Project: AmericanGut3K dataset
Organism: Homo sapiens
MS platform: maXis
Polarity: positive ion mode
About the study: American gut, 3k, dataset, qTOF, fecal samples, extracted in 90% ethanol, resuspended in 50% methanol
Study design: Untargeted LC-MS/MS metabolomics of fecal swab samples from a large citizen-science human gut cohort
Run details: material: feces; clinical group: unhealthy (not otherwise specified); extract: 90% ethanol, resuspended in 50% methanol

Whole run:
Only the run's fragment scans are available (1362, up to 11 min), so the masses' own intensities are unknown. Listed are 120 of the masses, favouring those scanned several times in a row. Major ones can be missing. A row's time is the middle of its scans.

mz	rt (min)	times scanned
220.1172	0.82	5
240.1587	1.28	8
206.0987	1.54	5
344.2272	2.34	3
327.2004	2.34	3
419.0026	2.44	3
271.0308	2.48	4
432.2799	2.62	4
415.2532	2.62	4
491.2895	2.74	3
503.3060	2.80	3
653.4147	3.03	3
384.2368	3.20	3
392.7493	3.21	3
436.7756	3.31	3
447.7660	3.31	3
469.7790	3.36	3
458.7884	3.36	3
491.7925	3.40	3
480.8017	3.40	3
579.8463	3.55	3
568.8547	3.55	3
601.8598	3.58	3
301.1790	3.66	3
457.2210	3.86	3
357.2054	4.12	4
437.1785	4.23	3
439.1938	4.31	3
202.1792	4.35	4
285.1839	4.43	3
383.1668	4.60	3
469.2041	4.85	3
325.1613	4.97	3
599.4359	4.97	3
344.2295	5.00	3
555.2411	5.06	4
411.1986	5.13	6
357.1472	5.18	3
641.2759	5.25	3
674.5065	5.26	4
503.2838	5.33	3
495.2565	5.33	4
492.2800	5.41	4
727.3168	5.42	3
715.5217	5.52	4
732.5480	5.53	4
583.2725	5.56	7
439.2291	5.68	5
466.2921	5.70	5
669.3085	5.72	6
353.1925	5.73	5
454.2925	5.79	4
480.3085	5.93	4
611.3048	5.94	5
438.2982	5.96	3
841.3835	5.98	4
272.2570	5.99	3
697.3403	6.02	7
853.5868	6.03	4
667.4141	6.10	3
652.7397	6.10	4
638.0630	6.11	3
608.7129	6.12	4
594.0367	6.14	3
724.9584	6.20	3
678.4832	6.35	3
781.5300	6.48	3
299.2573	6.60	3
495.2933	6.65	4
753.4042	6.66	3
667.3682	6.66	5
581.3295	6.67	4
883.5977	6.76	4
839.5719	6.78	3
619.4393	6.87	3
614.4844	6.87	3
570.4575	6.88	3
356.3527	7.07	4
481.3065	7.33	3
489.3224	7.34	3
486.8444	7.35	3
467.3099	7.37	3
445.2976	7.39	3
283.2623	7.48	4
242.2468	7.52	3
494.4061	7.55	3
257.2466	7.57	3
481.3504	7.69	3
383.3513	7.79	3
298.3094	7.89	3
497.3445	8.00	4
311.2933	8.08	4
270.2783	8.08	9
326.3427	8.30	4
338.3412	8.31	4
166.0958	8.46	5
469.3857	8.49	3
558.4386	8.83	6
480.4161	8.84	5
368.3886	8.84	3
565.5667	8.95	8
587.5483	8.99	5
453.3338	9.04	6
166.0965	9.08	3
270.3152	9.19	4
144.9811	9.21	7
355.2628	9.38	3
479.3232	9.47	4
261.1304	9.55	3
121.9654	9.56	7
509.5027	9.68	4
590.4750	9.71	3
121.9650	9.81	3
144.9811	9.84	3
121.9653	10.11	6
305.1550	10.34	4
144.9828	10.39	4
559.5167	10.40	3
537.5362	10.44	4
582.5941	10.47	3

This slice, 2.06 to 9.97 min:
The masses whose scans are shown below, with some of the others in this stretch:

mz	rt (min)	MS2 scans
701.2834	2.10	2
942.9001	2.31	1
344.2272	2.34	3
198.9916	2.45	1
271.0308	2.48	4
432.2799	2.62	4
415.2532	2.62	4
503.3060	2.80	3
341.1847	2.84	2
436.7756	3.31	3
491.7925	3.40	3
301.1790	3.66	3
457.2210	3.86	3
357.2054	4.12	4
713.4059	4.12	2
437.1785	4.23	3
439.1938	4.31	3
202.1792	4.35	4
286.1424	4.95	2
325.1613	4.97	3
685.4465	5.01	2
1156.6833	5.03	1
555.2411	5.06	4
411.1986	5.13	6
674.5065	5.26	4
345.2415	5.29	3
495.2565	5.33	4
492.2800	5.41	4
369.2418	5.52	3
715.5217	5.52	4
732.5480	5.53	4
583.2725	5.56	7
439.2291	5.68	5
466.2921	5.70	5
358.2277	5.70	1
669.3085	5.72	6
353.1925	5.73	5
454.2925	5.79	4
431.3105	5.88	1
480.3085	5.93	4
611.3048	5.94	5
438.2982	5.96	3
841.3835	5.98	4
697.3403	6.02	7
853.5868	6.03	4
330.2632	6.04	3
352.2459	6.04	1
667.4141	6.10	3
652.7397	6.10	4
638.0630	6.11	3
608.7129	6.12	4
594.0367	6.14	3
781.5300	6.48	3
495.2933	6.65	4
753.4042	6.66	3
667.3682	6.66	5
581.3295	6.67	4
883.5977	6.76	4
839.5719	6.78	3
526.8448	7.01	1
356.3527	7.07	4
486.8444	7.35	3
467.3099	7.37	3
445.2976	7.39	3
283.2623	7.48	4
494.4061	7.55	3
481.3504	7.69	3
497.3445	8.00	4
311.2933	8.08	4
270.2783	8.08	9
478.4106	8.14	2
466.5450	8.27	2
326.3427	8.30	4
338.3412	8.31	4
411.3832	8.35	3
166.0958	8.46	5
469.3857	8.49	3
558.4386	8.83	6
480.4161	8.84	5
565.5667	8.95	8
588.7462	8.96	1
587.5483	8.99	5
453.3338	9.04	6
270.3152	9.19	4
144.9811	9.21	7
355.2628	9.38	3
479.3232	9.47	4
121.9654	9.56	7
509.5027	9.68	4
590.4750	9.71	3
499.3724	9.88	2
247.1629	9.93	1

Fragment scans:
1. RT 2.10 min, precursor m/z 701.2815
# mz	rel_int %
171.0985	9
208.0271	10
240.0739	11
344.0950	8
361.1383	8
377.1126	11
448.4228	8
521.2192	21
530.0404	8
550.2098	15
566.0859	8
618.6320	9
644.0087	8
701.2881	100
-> Mass differences fit C6H12O6 to 521.2192.

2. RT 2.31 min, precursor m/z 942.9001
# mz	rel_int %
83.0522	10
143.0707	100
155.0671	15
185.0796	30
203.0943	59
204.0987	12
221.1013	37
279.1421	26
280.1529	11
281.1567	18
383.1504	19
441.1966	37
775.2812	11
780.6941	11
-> Fragments with one fitting formula: 143.0707 C7H11O3+.

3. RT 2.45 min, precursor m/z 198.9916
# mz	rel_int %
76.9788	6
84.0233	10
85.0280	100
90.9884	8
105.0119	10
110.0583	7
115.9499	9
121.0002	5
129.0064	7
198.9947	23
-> Composition C6H9Cl2O3+; not identified further. May be an in-source fragment. Confidence 0.92.
Peak assignments:
76.9788 C2H2ClO+
85.0280 C4H5O2+

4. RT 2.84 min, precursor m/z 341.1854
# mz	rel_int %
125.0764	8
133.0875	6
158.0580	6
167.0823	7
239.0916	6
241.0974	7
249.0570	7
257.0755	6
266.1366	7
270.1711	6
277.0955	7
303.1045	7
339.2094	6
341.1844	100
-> Best ion formula, uncertain: C20H25N2O3+. This scan alone may not settle the call.

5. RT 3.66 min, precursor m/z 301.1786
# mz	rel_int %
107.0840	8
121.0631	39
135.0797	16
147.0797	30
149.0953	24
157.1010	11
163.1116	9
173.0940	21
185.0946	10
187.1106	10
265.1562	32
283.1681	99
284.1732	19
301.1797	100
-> Ion C19H25O3+, likely [M+H]+ of C19H24O3; structure open. Confidence 0.99. Class: Steroids and steroid derivatives.
Candidates for C19H24O3 [M+H]+, with the chance of each:
CC12C=CC(=O)C=C1CCC1C2C(O)CC2(C)C(=O)CCC12, p=0.15
CC12C=CC(=O)CC1=CC(O)C1C2CCC2(C)C(=O)CCC12, p=0.04
CC12C=CC(=O)C=C1CCC1C2CC(O)C2(C)C(=O)CCC12, p=0.03
14-Hydroxyandrosta-1,4-diene-3,17-dione, CC12C=CC(=O)C=C1CCC1C2CCC2(C)C(=O)CCC12O, p=0.03
other, p=0.75
Peak assignments:
135.0797 C9H11O+
147.0797 C10H11O+
149.0953 C10H13O+
157.1010 C12H13+
163.1116 C11H15O+
185.0946 C13H13O+
187.1106 C13H15O+
265.1562 C19H21O+ (loss of 2 H2O)
283.1681 C19H23O2+ (loss of H2O)
301.1797 precursor

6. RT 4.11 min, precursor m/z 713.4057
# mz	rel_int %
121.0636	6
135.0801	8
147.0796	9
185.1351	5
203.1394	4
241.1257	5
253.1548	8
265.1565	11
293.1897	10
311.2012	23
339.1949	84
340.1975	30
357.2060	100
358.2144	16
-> Composition C44H57O8+; not identified further. Confidence 0.94. Class: Steroids and steroid derivatives.
Peak assignments:
121.0636 C8H9O+
135.0801 C9H11O+
147.0796 C10H11O+
241.1257 C9H21O7+
265.1565 C19H21O+
293.1897 C21H25O+
311.2012 C21H27O2+
339.1949 C22H27O3+
357.2060 C22H29O4+
358.2144 C22H30O4+•

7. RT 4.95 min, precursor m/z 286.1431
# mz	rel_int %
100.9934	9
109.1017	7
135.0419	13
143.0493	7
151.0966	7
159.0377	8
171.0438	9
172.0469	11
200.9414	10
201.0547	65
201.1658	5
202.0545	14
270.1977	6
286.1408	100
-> Composition C17H20NO3+; not identified further. Confidence 1.00. Class: Benzodioxoles.
Peak assignments:
109.1017 C8H13+
143.0493 C10H7O+
171.0438 C11H7O2+
201.0547 C12H9O3+ (loss of C5H11N)
286.1408 precursor

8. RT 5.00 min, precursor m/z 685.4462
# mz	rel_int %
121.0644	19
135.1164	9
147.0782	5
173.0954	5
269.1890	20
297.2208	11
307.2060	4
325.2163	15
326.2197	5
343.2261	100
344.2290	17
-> Composition C44H61O6+; not identified further. Confidence 0.93. Class: Steroids and steroid derivatives.
Peak assignments:
121.0644 C8H9O+
135.1164 C10H15+
173.0954 C12H13O+
269.1890 C19H25O+
297.2208 C21H29O+
307.2060 C22H27O+
325.2163 C22H29O2+
343.2261 C22H31O3+

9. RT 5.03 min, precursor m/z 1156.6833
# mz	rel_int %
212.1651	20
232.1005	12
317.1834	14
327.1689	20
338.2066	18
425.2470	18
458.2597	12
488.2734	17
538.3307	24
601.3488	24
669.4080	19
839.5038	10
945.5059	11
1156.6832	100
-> No annotation.

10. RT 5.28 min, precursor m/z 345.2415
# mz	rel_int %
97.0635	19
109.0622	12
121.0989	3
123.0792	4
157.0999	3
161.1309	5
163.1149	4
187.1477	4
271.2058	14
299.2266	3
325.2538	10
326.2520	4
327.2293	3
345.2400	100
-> Composition C22H33O3+; not identified further. Confidence 1.00. Class: Steroids and steroid derivatives.
Candidates for C22H32O3 [M+H]+, with the chance of each:
Testosterone propionate, CCC(=O)OC1CCC2C3CCC4=CC(=O)CCC4(C)C3CCC12C, p=0.08
3-oxo-23,24-bisnor-4-cholenoate, CC(C(=O)O)C1CCC2C3CCC4=CC(=O)CCC4(C)C3CCC12C, p=0.05
other, p=0.87
Peak assignments:
97.0635 C6H9O+
123.0792 C8H11O+
157.0999 C12H13+
161.1309 C12H17+
187.1477 C14H19+
271.2058 C19H27O+ (loss of C3H6O2)
327.2293 C22H31O2+ (loss of H2O)
345.2400 precursor

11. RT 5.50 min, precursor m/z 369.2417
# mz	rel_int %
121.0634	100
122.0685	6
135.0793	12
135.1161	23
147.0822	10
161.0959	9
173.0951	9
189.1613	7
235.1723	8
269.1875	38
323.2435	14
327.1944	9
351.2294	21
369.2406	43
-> Composition C24H33O3+; not identified further. Confidence 1.00. Class: Steroids and steroid derivatives.
Peak assignments:
121.0634 C8H9O+
135.0793 C9H11O+
135.1161 C10H15+
161.0959 C11H13O+
173.0951 C12H13O+
269.1875 C19H25O+
327.1944 C21H27O3+ (loss of C3H6)
351.2294 C24H31O2+ (loss of H2O)
369.2406 precursor

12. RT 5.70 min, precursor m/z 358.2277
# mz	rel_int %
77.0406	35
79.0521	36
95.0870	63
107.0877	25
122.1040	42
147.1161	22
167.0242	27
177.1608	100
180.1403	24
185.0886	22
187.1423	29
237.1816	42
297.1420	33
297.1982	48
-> Fragments with one fitting formula: 147.1161 C11H15+.

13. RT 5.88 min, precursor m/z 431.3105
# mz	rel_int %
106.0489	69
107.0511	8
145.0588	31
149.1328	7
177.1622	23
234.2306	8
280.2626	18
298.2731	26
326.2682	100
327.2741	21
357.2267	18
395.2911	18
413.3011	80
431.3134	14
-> Ion C22H43N2O6+, likely [M+H]+ of C22H42N2O6; structure open. Confidence 0.94. Class: Carboxylic acids and derivatives.
Candidates for C22H42N2O6 [M+H]+, with the chance of each:
N-3-hydroxy-13-methyl-hexadecanoyl glycyl-serine, CC(C)CCCCCCCCCCCC(O)CC(=O)NCC(=O)NC(CO)C(=O)O, p=0.46
CCCCCCCCCCCCCCC(O)CC(=O)NCC(=O)NC(CO)C(=O)O (in silico), p=0.04
other, p=0.50
Peak assignments:
106.0489 C3H8NO3+
149.1328 C11H17+
177.1622 C13H21+
280.2626 C18H34NO+
298.2731 C18H36NO2+
326.2682 C19H36NO3+
357.2267 C19H33O6+ (loss of C3H10N2)
395.2911 C22H39N2O4+ (loss of 2 H2O)
413.3011 C22H41N2O5+ (loss of H2O)
431.3134 precursor

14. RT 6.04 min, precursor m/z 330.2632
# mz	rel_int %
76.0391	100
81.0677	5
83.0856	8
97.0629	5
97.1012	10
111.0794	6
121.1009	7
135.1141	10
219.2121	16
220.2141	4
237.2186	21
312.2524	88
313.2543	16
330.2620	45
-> [M+H]+, C18H35NO4, CCCCCCCCCCCCCC(O)CC(=O)NCC(=O)O, 3-hydroxyhexadecanoyl glycine [level 2] The spectrum does not place double bonds or branches. (Carboxylic acids and derivatives).
Peak assignments:
76.0391 C2H6NO2+
83.0856 C6H11+
97.1012 C7H13+
111.0794 C7H11O+
121.1009 C9H13+
312.2524 C18H34NO3+ (loss of H2O)

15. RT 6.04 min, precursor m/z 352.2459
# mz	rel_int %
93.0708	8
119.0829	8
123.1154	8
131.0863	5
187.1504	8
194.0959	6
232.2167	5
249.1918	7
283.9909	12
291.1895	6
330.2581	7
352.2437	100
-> Elutes with scan 14, and together they fit one molecule, C18H35NO4, as [M+H]+ there and [M+Na]+ here. The ion is then C18H35NNaO4+.

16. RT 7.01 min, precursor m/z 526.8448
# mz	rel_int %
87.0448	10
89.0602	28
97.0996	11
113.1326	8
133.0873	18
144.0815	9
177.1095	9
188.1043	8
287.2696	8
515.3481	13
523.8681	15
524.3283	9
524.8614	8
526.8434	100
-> Fragments with one fitting formula: 113.1326 C8H17+, 89.0602 C4H9O2+. Possible markers: 89.0602 (polyethylene glycol unit).

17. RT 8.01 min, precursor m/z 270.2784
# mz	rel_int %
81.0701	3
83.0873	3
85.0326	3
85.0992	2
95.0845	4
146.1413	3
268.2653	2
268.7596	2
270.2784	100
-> Best ion formula, uncertain: C17H36NO+.

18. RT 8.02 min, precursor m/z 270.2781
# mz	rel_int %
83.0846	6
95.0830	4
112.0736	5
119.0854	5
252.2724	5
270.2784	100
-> Composition C17H36NO+; not identified further.

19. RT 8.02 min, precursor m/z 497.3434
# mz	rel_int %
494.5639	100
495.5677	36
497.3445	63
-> Best ion formula, uncertain: C28H49O7+. This scan alone may not settle the call. Some main peaks are unassigned, so the spectrum may be mixed.

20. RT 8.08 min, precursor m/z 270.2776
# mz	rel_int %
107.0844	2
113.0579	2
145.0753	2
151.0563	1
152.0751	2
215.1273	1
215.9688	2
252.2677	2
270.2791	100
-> Best ion formula, uncertain: C17H36NO+. This scan alone may not settle the call.

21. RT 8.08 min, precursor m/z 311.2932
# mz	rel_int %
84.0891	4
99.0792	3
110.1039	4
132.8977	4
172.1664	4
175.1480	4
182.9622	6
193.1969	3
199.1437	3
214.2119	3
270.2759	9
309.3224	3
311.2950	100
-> Best ion formula, uncertain: C20H39O2+. This scan alone may not settle the call.

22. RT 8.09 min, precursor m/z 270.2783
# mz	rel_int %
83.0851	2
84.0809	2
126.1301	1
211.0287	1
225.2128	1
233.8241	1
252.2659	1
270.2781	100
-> Composition C17H36NO+; not identified further.

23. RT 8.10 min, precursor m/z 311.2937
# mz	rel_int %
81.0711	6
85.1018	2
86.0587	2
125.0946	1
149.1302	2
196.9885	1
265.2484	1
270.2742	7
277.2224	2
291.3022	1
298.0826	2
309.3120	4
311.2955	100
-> Composition C20H39O2+; not identified further. This scan alone may not settle the call.

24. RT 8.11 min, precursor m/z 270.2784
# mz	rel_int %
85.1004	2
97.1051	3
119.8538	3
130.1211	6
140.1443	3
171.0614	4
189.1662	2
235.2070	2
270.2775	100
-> Best ion formula, uncertain: C17H36NO+.

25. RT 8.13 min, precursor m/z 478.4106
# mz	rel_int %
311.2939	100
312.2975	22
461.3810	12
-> Composition C26H56NO6+; not identified further. Some main peaks are unassigned, so the spectrum may be mixed.

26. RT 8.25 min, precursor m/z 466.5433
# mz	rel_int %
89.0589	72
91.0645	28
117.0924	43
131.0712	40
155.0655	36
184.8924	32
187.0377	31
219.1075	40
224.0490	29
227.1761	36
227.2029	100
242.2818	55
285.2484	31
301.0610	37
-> Fragments with one fitting formula: 89.0589 C4H9O2+. Possible markers: 89.0589 (polyethylene glycol unit).

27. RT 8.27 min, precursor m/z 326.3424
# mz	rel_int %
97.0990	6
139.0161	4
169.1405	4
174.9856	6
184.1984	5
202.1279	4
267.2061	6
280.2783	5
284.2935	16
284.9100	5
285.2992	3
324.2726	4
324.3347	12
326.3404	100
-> Best ion formula, uncertain: C21H44NO+. This scan alone may not settle the call.

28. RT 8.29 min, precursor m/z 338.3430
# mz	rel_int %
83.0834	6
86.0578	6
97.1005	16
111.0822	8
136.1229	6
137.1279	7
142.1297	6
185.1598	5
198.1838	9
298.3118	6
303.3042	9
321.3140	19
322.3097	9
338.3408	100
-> Likely the lipid FA 22:1 amide (C22H43NO, [M+H]+).

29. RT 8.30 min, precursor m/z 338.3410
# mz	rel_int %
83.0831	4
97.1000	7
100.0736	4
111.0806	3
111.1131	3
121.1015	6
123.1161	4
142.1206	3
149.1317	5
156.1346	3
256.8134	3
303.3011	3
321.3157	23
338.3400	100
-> Tentatively the lipid FA 22:1 amide (C22H43NO, [M+H]+). Confidence 0.56.
Peak assignments:
97.1000 C7H13+
111.0806 C7H11O+
121.1015 C9H13+
123.1161 C9H15+
149.1317 C11H17+
321.3157 C22H41O+ (loss of NH3)
338.3400 precursor

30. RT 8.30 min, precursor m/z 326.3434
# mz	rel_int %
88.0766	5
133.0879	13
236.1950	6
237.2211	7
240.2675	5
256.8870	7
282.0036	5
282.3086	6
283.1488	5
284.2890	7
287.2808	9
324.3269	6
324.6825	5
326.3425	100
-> Best ion formula, uncertain: C21H44NO+. This scan alone may not settle the call.

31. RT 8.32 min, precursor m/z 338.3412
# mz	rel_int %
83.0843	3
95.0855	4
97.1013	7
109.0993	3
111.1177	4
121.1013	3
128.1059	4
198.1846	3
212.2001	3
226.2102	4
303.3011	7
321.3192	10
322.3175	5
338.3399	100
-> Composition C22H44NO+; not identified further.

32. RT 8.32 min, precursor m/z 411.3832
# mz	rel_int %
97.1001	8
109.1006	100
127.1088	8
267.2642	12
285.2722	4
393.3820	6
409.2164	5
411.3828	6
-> Composition C26H51O3+; not identified further. This scan alone may not settle the call. Confidence 0.96.
Candidates for C26H50O3 [M+H]+, with the chance of each:
4-(oxolan-2-yl)butan-2-yl octadecanoate, CCCCCCCCCCCCCCCCCC(=O)OC(C)CCC1CCCO1, p=0.13
6-(oxiran-2-yl)hexyl octadecanoate, CCCCCCCCCCCCCCCCCC(=O)OCCCCCCC1CO1, p=0.04
other, p=0.83
Peak assignments:
97.1001 C7H13+
109.1006 C8H13+
411.3828 precursor

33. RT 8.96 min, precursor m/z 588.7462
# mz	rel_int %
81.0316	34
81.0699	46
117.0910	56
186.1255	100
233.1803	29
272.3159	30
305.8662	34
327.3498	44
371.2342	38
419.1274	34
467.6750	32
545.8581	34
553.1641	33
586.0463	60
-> Fragments with one fitting formula: 117.0910 C6H13O2+, 81.0699 C6H9+.

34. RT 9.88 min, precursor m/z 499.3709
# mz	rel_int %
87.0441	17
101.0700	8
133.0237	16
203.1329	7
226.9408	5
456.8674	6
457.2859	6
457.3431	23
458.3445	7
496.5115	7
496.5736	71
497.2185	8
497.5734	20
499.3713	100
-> Fragments with one fitting formula: 101.0700 C4H9N2O+, 87.0441 C4H7O2+.

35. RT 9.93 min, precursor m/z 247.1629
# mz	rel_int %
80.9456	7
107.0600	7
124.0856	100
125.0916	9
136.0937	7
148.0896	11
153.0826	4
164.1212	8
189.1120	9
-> The ion at 124.0856 would be the monomer if this is a proton-bound dimer. Fragments with one fitting formula: 124.0856 C6H10N3+.

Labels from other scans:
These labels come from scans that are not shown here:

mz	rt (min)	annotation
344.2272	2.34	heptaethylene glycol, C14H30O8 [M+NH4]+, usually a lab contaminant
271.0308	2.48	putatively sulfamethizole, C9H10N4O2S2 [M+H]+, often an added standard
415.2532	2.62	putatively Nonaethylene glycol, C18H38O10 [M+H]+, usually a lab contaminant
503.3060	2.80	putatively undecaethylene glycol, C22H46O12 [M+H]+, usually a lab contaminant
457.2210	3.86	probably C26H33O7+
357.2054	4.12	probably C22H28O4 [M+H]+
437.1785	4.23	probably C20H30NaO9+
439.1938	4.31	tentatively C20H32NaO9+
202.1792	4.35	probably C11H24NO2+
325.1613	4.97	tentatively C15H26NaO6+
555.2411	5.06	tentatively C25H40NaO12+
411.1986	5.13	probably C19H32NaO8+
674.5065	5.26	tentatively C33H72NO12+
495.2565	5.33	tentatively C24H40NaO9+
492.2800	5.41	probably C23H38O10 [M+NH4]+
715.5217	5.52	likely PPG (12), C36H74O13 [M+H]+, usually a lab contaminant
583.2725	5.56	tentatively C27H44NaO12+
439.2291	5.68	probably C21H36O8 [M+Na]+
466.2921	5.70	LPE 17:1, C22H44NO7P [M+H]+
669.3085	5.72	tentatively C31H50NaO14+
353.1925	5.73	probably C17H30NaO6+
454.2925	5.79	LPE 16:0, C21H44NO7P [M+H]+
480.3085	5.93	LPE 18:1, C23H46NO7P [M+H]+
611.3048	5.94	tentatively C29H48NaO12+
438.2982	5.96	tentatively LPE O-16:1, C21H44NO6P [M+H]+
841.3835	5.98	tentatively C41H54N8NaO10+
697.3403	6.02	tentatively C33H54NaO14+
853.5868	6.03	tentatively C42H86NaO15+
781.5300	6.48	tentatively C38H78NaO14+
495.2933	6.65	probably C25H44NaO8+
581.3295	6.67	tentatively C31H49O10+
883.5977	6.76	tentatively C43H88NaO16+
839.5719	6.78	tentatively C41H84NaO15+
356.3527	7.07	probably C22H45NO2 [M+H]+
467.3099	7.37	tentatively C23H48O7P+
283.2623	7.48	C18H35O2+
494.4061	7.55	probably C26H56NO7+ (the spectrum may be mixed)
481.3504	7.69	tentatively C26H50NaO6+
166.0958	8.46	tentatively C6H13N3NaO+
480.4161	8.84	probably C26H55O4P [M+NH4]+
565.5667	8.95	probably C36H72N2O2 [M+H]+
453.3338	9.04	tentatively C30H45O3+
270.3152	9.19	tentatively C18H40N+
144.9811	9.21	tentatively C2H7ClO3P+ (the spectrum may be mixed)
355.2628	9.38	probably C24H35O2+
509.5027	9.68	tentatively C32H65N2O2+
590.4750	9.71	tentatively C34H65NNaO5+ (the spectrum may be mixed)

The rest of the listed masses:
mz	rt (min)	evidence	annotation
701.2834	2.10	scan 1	unknown
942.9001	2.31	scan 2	unknown
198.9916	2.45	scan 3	probably C6H9Cl2O3+
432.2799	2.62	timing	probably [M+NH4]+ of the molecule that gives 415.2532 (putatively Nonaethylene glycol), usually a lab contaminant
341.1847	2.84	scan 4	tentatively C20H25N2O3+
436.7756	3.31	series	likely an ethoxylated polymer, one of a series with steps of C2H4O
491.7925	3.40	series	likely an ethoxylated polymer, one of a series with steps of C2H4O
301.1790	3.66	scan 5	probably C19H24O3 [M+H]+
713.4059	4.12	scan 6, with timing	probably [2M+H]+ of the molecule that gives 357.2054 (C22H28O4)
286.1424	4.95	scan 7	C17H20NO3+
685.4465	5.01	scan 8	C44H61O6+
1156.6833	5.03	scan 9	unknown
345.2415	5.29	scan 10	C22H33O3+
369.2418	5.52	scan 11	C24H33O3+
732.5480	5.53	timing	probably [M+NH4]+ of the molecule that gives 715.5217 (likely PPG (12)), usually a lab contaminant
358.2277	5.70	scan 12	unknown
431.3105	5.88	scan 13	probably C22H42N2O6 [M+H]+
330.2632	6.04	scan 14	putatively 3-hydroxyhexadecanoyl glycine or an isomer, C18H35NO4 [M+H]+
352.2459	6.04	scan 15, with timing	probably [M+Na]+ of the molecule that gives 330.2632 (putatively 3-hydroxyhexadecanoyl glycine or an isomer)
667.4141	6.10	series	likely an ethoxylated polymer, one of a series with steps of C2H4O
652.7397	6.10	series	likely an ethoxylated polymer, one of a series with steps of C2H4O
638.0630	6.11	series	likely an ethoxylated polymer, one of a series with steps of C2H4O
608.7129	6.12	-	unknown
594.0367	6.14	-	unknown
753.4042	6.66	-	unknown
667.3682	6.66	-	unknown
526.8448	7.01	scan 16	unknown
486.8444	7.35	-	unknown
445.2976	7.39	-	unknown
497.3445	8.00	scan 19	tentatively C28H49O7+ (the spectrum may be mixed)
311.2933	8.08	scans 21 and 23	tentatively C20H39O2+
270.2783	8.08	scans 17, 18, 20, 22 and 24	tentatively C17H36NO+
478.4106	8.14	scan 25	probably C26H56NO6+ (the spectrum may be mixed)
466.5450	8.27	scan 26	unknown
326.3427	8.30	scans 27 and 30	tentatively C21H44NO+
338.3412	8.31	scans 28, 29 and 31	likely FA 22:1 amide, C22H43NO [M+H]+, usually a lab contaminant
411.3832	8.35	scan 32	probably C26H51O3+
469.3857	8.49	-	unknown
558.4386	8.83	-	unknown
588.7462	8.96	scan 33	unknown
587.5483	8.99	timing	probably [M+Na]+ of the molecule that gives 565.5667 (C36H72N2O2)
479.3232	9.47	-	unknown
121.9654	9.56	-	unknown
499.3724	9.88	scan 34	unknown
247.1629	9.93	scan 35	unknown

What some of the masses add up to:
- At 2.62 min, 2 masses probably come from one molecule, putatively Nonaethylene glycol (C18H38O10), usually a lab contaminant: 415.2532 [M+H]+ and 432.2799 [M+NH4]+.
- At 4.12 min, 2 masses probably come from one molecule, C22H28O4: 357.2054 [M+H]+ and 713.4059 [2M+H]+.
- At 5.52 min, 2 masses probably come from one molecule, likely PPG (12) (C36H74O13), usually a lab contaminant: 715.5217 [M+H]+ and 732.5480 [M+NH4]+.
- At 6.04 min, 2 masses probably come from one molecule, putatively 3-hydroxyhexadecanoyl glycine or an isomer (C18H35NO4): 330.2632 [M+H]+ and 352.2459 [M+Na]+.
- At 8.95 min, 2 masses probably come from one molecule, C36H72N2O2: 565.5667 [M+H]+ and 587.5483 [M+Na]+.